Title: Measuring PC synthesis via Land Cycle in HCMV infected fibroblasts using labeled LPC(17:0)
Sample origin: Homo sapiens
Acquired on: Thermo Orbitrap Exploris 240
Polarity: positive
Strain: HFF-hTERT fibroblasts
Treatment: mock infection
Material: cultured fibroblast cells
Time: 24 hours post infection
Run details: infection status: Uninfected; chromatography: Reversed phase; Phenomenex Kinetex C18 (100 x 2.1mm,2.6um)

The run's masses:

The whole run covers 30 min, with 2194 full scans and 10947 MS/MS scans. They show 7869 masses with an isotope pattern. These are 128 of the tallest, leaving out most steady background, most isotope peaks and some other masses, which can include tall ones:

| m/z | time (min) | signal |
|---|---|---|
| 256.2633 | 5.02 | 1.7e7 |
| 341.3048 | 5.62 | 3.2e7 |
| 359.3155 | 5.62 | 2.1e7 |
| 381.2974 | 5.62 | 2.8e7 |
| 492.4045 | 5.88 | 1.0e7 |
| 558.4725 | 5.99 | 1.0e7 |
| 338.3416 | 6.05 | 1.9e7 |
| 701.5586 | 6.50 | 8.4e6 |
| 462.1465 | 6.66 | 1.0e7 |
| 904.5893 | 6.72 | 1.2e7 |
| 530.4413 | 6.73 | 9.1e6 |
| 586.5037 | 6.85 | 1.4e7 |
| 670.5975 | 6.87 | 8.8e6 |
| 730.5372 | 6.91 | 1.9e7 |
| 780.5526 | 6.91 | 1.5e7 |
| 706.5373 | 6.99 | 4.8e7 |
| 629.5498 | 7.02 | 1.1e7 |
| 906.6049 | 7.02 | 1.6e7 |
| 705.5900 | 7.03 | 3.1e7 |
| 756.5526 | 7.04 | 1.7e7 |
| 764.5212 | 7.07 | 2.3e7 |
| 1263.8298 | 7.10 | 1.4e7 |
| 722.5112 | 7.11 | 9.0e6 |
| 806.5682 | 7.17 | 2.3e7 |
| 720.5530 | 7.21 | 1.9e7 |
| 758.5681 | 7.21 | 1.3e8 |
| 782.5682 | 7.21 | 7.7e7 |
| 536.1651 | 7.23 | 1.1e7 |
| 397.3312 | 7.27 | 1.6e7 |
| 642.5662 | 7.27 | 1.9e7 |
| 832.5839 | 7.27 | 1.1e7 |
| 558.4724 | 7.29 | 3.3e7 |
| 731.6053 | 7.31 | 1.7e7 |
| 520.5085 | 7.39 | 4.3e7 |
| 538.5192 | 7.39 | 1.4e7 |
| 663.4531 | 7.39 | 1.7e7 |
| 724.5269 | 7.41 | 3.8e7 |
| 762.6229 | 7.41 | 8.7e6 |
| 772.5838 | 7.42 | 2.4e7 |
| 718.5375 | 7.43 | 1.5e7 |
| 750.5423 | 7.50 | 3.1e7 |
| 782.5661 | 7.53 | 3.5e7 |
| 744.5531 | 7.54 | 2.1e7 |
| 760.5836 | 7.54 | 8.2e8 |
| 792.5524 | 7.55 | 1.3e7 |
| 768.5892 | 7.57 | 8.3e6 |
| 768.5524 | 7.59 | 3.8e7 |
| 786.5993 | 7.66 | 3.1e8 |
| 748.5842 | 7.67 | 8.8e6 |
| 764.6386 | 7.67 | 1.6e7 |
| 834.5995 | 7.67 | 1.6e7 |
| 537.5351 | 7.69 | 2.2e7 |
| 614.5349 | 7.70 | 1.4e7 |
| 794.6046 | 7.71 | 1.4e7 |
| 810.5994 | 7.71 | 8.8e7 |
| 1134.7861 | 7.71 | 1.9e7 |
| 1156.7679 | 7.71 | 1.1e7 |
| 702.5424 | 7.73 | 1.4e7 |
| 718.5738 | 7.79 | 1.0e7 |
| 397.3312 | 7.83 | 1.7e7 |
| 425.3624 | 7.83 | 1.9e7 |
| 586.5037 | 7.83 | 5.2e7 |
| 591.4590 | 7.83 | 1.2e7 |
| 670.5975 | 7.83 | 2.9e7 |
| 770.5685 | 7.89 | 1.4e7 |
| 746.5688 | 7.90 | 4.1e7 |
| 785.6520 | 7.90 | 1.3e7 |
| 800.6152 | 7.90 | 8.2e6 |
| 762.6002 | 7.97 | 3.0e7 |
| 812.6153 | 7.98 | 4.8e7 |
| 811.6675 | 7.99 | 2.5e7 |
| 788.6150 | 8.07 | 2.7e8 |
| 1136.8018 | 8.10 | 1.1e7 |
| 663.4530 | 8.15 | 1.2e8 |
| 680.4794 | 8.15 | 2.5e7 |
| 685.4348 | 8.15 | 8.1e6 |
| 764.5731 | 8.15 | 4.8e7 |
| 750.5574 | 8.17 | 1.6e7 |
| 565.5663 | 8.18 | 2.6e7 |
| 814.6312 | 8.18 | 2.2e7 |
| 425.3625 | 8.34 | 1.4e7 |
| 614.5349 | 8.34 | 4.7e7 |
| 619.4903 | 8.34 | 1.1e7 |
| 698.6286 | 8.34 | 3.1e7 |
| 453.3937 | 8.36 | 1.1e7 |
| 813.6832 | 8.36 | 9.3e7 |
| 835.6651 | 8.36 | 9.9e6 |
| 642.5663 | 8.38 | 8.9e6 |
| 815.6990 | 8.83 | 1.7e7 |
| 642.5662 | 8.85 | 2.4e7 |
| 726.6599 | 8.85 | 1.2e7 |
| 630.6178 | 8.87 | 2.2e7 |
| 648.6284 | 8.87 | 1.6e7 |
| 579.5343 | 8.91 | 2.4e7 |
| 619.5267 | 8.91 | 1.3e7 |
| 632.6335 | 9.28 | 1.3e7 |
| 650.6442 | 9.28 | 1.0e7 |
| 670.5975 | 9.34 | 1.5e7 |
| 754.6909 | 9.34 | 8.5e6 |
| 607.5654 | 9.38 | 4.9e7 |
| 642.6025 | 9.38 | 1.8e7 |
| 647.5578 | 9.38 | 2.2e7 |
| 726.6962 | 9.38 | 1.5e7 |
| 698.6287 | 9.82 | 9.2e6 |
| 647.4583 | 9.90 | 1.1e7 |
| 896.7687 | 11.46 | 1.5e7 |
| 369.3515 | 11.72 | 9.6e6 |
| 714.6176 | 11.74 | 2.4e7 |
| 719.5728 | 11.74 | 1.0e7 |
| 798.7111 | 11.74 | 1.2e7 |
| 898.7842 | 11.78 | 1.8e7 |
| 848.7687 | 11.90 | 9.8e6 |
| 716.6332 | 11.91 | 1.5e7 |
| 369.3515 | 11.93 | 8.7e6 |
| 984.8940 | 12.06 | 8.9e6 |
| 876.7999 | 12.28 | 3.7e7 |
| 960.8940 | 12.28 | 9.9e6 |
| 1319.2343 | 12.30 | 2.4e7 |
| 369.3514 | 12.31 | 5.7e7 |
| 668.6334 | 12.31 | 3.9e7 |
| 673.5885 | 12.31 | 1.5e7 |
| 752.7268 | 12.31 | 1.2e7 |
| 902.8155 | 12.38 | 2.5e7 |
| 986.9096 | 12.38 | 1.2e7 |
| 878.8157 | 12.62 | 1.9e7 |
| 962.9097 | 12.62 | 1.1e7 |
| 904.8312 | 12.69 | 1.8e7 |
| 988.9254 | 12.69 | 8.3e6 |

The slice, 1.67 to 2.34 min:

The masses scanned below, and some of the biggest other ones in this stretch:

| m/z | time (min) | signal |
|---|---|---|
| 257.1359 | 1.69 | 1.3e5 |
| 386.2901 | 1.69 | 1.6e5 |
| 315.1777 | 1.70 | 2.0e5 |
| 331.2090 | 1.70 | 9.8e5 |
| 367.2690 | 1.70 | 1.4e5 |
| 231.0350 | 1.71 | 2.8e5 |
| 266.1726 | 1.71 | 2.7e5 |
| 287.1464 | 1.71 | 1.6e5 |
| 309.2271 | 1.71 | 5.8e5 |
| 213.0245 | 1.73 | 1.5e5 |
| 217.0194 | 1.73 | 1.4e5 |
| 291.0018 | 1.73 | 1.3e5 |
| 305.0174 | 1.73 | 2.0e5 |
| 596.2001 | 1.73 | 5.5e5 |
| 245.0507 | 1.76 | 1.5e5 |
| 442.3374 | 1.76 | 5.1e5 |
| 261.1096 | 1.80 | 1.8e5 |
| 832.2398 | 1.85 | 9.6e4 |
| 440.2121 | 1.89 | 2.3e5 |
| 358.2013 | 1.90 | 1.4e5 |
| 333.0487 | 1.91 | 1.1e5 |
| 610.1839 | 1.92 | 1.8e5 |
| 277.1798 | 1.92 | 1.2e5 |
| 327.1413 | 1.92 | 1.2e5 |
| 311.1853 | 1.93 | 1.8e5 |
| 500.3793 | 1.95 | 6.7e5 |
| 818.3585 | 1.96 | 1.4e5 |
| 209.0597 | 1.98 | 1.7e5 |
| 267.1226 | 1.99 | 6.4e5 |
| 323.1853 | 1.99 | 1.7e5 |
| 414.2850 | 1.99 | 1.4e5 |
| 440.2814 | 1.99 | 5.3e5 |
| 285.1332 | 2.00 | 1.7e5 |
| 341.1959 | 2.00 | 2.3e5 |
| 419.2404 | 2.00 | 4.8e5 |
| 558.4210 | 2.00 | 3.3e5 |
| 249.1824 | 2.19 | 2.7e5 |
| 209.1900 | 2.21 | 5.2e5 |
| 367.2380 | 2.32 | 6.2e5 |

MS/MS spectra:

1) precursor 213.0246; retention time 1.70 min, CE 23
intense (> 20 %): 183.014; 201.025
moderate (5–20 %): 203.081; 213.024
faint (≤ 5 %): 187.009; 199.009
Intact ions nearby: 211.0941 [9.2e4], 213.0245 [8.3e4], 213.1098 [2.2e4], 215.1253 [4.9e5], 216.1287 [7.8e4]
Candidate ion formulas, none certain: C6H13O4S2+, score 0.68; C9H10ClN2S+, score 0.32. If right, neutral C6H12O4S2, [M+H]+. Assuming C6H13O4S2+: assigned ions: 187.009 C4H11O4S2+, 183.014 C5H11O3S2+. Mass differences fit CH2O to 183.014.

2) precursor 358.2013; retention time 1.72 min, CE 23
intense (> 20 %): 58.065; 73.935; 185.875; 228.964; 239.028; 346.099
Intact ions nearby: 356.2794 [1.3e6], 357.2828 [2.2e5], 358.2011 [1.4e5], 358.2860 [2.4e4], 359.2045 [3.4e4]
Ion formula probably C21H28NO4+. This scan alone may not settle the call.

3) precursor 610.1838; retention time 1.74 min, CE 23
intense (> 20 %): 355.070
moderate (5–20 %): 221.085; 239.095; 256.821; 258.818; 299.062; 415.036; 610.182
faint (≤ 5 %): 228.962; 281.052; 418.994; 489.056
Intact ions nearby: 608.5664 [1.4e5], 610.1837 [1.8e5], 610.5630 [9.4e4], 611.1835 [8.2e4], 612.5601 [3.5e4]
Likely siloxane background ion.

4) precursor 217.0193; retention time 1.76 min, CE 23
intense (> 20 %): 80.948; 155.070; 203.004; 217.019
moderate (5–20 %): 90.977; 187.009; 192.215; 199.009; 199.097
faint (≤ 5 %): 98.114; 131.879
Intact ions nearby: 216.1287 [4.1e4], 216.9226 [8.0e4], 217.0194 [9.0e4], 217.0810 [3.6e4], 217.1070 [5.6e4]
Not annotated. The spectrum may be mixed.

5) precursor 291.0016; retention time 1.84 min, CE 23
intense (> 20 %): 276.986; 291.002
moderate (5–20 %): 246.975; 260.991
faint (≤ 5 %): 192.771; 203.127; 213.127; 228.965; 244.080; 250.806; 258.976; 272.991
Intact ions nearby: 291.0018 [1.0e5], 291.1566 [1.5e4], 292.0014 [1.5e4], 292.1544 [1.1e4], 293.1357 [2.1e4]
Likely inorganic or metal-containing ion.

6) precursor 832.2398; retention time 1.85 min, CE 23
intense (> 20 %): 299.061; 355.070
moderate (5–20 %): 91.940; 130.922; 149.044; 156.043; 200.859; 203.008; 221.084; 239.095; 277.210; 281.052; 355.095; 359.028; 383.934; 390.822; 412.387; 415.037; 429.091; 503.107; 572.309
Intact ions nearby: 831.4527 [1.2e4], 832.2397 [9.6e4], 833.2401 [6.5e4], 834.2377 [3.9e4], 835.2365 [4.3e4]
Likely siloxane background ion.

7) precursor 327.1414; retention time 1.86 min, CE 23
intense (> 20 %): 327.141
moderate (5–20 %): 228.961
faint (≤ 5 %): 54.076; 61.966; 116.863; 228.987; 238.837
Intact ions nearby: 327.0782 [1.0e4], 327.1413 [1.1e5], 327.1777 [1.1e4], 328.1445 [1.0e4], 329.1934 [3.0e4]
Composition C14H24NaO7+; not identified further. This scan alone may not settle the call.

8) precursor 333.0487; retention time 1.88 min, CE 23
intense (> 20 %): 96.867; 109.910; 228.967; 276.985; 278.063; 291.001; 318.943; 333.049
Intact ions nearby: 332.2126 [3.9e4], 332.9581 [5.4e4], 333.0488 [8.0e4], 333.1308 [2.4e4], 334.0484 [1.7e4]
Likely inorganic or metal-containing ion. The spectrum may be mixed.

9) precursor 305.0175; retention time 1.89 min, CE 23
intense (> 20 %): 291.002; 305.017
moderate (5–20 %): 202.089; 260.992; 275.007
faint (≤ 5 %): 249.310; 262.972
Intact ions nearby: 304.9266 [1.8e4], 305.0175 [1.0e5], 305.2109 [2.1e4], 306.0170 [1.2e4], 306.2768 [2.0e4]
Likely metal adduct ion.

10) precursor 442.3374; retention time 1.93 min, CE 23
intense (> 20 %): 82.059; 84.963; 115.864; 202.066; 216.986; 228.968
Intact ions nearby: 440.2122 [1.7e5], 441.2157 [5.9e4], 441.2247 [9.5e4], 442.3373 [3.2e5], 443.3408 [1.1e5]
Ion formula probably C21H48NO8+. This scan alone may not settle the call.

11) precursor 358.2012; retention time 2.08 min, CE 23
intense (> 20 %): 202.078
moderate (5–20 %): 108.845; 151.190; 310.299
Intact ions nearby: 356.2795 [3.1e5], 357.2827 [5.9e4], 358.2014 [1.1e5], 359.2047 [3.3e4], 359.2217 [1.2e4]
Ion formula probably C21H28NO4+. This scan alone may not settle the call.

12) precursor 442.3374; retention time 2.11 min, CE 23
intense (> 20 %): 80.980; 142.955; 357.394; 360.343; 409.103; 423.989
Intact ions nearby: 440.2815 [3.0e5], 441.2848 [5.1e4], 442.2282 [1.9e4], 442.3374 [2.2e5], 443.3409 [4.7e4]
Ion formula probably C21H48NO8+. This scan alone may not settle the call.

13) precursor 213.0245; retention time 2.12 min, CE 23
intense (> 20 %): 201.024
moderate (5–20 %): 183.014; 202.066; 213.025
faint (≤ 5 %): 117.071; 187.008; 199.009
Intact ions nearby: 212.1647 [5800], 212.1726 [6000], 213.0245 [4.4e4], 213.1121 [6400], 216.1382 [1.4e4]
Candidate ion formulas, none certain: C9H10ClN2S+, score 0.61; C6H13O4S2+, score 0.33. If right, neutral C9H9ClN2S, [M+H]+.

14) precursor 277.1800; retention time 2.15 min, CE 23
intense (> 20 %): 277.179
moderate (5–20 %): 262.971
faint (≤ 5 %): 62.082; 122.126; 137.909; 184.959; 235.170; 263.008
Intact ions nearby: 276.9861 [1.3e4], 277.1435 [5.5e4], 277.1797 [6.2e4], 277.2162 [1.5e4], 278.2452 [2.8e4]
Ion formula probably C17H25O3+. This scan alone may not settle the call. The spectrum may be mixed.

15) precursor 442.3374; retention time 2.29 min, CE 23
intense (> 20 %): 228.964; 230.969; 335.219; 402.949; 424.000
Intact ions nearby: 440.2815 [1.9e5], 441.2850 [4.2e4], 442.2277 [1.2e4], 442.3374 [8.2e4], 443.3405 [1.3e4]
Ion formula probably C21H48NO8+. This ion alone may not settle the call.

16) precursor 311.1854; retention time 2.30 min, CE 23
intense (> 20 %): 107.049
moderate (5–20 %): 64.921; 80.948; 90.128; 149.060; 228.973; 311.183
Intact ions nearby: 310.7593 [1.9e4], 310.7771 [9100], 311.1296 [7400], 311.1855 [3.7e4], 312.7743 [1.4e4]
Ion formula probably C17H27O5+. This ion alone may not settle the call.
Assigned peaks:
  311.183 = precursor
  149.060 = C9H9O2+
  107.049 = C7H7O+

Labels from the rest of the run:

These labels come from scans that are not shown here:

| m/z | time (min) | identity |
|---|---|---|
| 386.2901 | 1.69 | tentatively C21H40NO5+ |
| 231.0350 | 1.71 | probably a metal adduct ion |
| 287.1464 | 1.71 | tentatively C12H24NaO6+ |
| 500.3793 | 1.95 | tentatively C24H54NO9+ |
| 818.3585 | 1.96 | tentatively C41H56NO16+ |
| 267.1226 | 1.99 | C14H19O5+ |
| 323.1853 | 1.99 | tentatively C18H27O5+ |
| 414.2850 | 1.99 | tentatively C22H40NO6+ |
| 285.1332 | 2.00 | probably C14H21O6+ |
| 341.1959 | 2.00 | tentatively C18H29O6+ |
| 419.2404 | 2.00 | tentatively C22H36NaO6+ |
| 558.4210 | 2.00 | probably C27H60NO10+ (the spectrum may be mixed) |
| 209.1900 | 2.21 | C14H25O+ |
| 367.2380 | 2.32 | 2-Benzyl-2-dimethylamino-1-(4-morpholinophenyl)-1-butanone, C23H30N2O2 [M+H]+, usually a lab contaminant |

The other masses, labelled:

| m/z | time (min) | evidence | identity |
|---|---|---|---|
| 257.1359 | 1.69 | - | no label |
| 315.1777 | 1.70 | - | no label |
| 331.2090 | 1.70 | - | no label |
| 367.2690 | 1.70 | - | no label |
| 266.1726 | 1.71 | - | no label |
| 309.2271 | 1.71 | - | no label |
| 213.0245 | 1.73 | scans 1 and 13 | no label |
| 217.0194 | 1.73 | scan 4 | no label |
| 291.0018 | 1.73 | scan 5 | probably an inorganic or metal-containing ion |
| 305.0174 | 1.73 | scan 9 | probably a metal adduct ion |
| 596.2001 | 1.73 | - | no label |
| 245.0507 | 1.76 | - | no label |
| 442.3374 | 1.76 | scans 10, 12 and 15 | tentatively C21H48NO8+ |
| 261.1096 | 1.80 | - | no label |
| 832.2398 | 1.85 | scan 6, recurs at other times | probably a siloxane background ion (perhaps background, or a peak's tail) |
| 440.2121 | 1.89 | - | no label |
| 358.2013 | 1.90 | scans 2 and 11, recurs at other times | tentatively C21H28NO4+ (perhaps background, or a peak's tail) |
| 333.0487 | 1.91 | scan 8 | probably an inorganic or metal-containing ion |
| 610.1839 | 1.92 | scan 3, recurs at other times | probably a siloxane background ion (perhaps background, or a peak's tail) |
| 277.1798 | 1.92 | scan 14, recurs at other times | tentatively C17H25O3+ (the spectrum may be mixed) (perhaps background, or a peak's tail) |
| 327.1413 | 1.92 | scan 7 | probably C14H24NaO7+ |
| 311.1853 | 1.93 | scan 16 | tentatively C17H27O5+ |
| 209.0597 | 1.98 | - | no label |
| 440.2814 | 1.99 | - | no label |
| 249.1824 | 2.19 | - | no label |